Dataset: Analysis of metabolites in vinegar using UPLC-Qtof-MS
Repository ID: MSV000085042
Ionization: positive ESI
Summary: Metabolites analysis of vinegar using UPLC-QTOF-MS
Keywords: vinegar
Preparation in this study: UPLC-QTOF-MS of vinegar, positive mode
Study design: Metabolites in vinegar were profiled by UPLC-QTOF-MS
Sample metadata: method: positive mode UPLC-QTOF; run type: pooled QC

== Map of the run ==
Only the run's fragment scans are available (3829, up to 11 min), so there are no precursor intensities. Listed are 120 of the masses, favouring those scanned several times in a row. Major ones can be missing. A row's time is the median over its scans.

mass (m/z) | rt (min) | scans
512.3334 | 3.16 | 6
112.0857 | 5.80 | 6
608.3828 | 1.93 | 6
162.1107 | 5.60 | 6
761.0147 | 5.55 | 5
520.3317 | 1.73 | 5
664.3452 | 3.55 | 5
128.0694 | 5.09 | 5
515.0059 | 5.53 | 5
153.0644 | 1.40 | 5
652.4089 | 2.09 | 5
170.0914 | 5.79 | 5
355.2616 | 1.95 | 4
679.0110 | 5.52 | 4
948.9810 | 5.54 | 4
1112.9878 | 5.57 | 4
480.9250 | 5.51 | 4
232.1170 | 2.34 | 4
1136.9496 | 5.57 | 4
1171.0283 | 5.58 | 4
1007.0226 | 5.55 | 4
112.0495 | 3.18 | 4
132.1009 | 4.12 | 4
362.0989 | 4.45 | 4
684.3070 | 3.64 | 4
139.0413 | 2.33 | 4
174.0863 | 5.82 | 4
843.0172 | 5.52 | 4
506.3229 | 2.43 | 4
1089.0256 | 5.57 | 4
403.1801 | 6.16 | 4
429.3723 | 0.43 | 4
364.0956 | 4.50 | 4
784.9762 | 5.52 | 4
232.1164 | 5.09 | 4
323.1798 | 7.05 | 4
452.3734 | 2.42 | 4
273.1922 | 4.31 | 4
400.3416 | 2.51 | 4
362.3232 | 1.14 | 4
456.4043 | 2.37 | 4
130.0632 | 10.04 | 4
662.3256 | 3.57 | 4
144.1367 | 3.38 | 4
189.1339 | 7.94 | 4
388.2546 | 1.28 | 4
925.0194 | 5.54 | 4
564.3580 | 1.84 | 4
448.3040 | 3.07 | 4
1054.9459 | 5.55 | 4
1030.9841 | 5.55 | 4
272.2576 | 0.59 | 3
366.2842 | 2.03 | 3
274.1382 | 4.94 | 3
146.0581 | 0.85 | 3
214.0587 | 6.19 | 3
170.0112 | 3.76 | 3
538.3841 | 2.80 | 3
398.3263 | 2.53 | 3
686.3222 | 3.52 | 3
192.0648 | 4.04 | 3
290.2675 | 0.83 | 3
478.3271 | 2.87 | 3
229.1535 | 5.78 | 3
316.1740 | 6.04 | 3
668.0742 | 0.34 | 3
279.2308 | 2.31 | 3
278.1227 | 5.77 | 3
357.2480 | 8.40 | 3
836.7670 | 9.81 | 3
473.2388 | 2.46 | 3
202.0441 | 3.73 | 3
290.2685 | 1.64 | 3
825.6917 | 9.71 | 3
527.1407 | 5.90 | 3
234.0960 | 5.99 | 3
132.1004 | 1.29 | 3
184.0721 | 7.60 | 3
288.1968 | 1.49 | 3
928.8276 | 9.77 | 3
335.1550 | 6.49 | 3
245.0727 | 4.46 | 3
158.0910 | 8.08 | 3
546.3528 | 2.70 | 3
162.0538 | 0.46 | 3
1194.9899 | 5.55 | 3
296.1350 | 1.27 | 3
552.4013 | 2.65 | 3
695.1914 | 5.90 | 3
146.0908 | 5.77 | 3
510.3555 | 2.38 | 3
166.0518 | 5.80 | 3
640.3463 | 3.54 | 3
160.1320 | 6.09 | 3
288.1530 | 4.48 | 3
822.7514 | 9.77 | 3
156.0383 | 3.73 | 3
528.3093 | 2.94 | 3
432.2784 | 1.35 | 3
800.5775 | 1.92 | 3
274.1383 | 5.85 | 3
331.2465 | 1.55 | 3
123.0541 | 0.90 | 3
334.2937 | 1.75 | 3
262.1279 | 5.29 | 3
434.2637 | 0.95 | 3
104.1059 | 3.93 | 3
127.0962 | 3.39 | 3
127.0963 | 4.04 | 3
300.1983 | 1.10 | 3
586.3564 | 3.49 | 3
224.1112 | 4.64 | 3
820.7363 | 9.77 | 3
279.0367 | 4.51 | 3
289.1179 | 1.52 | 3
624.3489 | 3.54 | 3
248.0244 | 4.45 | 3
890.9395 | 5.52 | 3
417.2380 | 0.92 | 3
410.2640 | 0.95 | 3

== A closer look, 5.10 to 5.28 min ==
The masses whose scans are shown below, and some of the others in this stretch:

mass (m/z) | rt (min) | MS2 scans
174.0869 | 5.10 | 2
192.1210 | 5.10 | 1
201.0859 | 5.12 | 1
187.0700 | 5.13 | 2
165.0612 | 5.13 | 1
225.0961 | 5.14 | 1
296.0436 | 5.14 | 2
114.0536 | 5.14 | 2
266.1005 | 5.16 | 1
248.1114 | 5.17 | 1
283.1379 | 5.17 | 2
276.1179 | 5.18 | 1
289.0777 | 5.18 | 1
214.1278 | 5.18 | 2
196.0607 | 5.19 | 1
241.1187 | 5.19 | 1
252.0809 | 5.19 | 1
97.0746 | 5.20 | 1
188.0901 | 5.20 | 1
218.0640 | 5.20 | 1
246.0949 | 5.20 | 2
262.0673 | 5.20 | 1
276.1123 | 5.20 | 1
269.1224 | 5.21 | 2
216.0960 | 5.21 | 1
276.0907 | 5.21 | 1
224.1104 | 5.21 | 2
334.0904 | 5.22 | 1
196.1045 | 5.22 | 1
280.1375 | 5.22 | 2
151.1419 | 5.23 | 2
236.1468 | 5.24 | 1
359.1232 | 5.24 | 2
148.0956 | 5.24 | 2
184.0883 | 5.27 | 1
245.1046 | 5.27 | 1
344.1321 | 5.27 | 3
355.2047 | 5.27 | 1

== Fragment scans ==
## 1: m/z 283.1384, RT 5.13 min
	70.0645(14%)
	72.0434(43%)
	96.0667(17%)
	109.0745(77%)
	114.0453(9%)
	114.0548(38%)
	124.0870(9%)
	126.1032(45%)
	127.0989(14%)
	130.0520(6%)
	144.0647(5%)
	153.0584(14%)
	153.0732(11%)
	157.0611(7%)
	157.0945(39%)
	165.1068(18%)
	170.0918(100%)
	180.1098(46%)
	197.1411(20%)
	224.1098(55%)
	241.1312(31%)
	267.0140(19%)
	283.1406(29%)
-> Peaks explained: 170.0918 C7H12N3O2+, 109.0745 C6H9N2+. Ion C12H19N4O4+, likely [M+H]+ of C12H18N4O4; structure open. Estimated probability 0.80.
Structure candidates for C12H18N4O4 [M+H]+, most likely first:
- CC(=O)NCCC(=O)NC(Cc1cncn1C)C(=O)O (in silico): 0.18
- not listed: 0.82

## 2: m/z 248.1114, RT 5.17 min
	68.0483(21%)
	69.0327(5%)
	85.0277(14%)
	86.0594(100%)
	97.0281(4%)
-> Assigned ions: 86.0594 C4H8NO+, 68.0483 C4H6N+. Ion C10H18NO6+, likely [M+H]+ of C10H17NO6; structure open. Estimated probability 0.95.
Structure candidates for C10H17NO6 [M+H]+, most likely first:
- Linamarin, CC(C)(C#N)OC1OC(CO)C(O)C(O)C1O: 0.26
- N#CCCCOC1(CO)OCC(O)C(O)C1O: 0.03
- not listed: 0.71

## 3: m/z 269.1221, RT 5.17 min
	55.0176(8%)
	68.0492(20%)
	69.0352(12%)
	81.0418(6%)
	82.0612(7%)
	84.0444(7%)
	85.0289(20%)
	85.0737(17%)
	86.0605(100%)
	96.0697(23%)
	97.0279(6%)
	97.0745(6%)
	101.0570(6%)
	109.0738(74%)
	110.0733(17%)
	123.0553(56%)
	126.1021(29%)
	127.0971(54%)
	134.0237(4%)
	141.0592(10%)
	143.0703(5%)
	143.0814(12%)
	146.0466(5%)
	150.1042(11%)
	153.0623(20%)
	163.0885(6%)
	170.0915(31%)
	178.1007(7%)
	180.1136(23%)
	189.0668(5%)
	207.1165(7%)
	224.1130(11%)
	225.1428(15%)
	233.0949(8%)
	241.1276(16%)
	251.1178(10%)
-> Fragments: 127.0971 C5H11N4+, 123.0553 C6H7N2O+, 109.0738 C6H9N2+, 86.0605 C4H8NO+. Ion C11H17N4O4+, likely [M+H]+ of C11H16N4O4; structure open. Estimated probability 0.77.
Structure candidates for C11H16N4O4 [M+H]+, most likely first:
- Cn1cncc1CC(NC(=O)CCNC=O)C(=O)O (in silico): 0.11
- Hydroxyprolyl-Histidine, O=C(O)C(Cc1cnc[nH]1)NC(=O)C1CC(O)CN1: 0.05
- not listed: 0.84

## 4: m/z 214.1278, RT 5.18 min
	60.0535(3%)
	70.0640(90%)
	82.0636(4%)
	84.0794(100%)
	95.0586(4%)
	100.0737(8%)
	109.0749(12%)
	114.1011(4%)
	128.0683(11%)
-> Assigned product ions: 109.0749 C6H9N2+, 84.0794 C5H10N+, 70.0640 C4H8N+. Ion C8H16N5O2+, likely [M+H]+ of C8H15N5O2; structure open. Estimated probability 0.96. Likely class: Carboxylic acids and derivatives.

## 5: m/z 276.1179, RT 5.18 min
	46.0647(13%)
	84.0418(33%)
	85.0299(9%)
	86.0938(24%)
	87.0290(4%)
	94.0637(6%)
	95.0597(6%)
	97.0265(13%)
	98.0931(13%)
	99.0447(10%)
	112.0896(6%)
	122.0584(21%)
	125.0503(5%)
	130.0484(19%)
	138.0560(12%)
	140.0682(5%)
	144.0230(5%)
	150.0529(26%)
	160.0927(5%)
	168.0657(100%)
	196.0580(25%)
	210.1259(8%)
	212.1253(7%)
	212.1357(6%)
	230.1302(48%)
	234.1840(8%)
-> By mass alone: 85.0299 C4H5O2+, 46.0647 C2H8N+.

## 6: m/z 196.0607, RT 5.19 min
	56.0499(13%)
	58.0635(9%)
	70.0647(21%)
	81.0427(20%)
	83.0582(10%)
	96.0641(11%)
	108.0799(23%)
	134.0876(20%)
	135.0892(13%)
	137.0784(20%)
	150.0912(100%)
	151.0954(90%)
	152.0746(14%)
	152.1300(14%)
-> By mass alone: 70.0647 C4H8N+, 58.0635 C3H8N+, 56.0499 C3H6N+.

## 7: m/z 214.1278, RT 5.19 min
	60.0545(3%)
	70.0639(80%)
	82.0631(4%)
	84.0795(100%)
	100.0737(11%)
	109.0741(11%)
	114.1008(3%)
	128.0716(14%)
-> Assigned ions: 128.0716 C6H10NO2+, 109.0741 C6H9N2+, 84.0795 C5H10N+, 70.0639 C4H8N+. Ion C8H16N5O2+, likely [M+H]+ of C8H15N5O2; structure open. Estimated probability 0.96. Likely class: Carboxylic acids and derivatives.

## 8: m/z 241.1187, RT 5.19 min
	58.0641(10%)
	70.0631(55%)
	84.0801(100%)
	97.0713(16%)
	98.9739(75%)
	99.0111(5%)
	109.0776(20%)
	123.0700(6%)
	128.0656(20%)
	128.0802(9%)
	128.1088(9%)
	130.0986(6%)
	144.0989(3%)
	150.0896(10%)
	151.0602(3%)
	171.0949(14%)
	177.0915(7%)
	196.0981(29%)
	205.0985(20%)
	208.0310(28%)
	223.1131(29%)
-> Precursor loses 2 H2O to 205.0985, CH3NO to 196.0981, C5H8O4 to 109.0776. By mass alone: 84.0801 C5H10N+, 70.0631 C4H8N+, 58.0641 C3H8N+.

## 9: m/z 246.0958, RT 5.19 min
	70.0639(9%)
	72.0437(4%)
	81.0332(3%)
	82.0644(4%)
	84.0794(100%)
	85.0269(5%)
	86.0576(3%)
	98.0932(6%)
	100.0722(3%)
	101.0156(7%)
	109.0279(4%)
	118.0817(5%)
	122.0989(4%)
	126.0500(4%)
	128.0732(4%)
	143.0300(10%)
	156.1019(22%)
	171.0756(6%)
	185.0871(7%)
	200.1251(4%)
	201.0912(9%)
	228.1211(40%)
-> Ion C8H17NNaO6+, likely [M+Na]+ of C8H17NO6; structure open. Another ion of the same compound would help confirm this. Estimated probability 0.70.

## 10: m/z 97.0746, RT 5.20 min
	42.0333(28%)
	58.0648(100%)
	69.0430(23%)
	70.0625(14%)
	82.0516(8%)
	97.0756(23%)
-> Fragment formulas: 69.0430 C3H5N2+, 58.0648 C3H8N+, 42.0333 C2H4N+. Ion C5H9N2+, likely [M+H]+ of C5H8N2; structure open. Estimated probability 0.71.

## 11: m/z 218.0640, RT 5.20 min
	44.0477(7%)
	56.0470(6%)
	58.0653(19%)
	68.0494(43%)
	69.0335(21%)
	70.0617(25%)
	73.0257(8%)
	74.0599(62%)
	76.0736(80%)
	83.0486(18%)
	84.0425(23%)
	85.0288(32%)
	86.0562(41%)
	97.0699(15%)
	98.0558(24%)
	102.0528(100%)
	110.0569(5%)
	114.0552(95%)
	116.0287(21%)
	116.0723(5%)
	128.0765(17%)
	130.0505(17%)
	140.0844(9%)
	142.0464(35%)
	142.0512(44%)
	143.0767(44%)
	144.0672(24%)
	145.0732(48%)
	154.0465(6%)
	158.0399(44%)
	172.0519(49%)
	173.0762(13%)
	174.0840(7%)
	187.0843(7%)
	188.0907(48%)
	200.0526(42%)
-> Fragment formulas: 114.0552 C5H8NO2+, 102.0528 C4H8NO2+, 74.0599 C3H8NO+. Best ion formula, uncertain: C8H12NO6+.

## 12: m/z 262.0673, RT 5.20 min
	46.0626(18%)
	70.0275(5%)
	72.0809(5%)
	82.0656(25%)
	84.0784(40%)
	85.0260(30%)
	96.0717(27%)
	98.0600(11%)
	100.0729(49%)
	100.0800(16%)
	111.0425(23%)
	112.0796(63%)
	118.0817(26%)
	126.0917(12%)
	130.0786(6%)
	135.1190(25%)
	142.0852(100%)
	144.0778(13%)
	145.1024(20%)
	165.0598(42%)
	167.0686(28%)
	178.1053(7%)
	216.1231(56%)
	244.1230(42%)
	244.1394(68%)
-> Best ion formula, uncertain: C8H17KNO6+. Another ion of the same compound would help confirm this. Some main peaks are unassigned, so the spectrum may be mixed.

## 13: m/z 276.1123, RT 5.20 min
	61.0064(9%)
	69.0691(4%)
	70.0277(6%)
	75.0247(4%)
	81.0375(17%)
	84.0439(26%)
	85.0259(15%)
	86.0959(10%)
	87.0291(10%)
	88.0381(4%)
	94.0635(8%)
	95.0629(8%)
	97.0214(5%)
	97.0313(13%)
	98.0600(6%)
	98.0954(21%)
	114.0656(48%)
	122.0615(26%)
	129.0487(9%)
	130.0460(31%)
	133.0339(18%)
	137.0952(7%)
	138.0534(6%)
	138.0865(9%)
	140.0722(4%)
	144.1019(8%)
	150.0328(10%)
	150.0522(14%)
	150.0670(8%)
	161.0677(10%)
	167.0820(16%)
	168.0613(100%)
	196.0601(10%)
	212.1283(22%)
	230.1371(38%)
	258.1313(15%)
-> By mass alone: 98.0954 C6H12N+, 86.0959 C5H12N+, 70.0277 C3H4NO+.

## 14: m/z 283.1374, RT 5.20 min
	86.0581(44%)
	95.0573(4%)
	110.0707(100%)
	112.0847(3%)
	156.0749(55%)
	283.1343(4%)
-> Peaks explained: 156.0749 C6H10N3O2+, 110.0707 C5H8N3+. [M+H]+ of C12H18N4O4; best candidate, uncertain: CC(=O)NCCCC(=O)NC(Cc1cnc[nH]1)C(=O)O. Estimated probability 0.60. Likely class: Carboxylic acids and derivatives.
Structure candidates for C12H18N4O4 [M+H]+, most likely first:
- CC(=O)NCCCC(=O)NC(Cc1cnc[nH]1)C(=O)O: 0.60
- not listed: 0.40

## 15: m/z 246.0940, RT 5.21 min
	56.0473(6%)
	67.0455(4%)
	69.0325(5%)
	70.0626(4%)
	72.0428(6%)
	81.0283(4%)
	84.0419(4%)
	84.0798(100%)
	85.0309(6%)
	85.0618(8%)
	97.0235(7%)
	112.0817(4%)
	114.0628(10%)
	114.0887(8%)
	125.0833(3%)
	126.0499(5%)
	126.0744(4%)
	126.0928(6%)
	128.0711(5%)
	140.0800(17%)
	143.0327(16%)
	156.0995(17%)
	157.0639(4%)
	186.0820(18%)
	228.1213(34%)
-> Ion C8H17NNaO6+, likely [M+Na]+ of C8H17NO6; structure open. Another ion of the same compound would help confirm this. Estimated probability 0.71.

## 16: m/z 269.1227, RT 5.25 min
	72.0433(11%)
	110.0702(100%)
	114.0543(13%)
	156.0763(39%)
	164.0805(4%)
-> Characteristic ions: 110.0702 histidine immonium. Putatively N-Acetyl-L-carnosine (C11H16N4O4, [M+H]+): CC(=O)NCCC(=O)NC(Cc1cnc[nH]1)C(=O)O A positional isomer or stereoisomer could give the same spectrum. (Peptidomimetics)

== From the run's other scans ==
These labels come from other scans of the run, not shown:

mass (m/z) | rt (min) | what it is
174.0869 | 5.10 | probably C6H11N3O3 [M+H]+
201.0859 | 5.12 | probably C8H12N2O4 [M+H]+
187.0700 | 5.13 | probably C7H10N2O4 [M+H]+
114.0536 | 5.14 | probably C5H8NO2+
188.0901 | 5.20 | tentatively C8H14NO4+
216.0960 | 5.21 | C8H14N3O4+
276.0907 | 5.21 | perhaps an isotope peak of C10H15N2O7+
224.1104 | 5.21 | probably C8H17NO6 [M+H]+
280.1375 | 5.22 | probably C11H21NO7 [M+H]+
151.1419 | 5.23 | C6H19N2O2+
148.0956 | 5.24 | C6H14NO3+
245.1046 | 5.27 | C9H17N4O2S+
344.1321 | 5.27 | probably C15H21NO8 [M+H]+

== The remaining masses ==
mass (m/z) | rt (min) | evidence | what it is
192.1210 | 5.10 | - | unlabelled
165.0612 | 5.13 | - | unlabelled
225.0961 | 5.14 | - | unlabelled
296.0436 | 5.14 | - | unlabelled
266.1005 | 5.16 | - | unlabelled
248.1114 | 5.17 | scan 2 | probably C10H17NO6 [M+H]+
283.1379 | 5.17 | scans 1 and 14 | tentatively CC(=O)NCCCC(=O)NC(Cc1cnc[nH]1)C(=O)O, C12H18N4O4 [M+H]+
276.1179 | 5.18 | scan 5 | unlabelled
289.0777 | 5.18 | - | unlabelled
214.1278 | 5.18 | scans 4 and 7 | probably C8H15N5O2 [M+H]+
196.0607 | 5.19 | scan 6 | unlabelled
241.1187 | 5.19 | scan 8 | unlabelled
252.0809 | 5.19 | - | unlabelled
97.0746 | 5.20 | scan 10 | probably C5H8N2 [M+H]+
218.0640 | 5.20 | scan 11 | tentatively C8H12NO6+
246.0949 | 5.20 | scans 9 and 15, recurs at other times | probably C8H17NO6 [M+Na]+ (perhaps background, or a peak's tail)
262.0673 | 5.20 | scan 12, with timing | probably [M+K]+ of the molecule that gives 224.1104 (C8H17NO6)
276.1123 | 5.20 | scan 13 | unlabelled
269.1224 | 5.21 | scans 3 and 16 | putatively N-Acetyl-L-carnosine, C11H16N4O4 [M+H]+
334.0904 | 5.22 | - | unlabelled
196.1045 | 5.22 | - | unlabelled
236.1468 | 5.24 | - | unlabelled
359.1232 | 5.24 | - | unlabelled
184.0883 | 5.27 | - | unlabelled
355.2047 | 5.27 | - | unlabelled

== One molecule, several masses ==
- At 5.21 min, 2 masses probably come from one molecule, C8H17NO6: 224.1104 [M+H]+ and 262.0673 [M+K]+.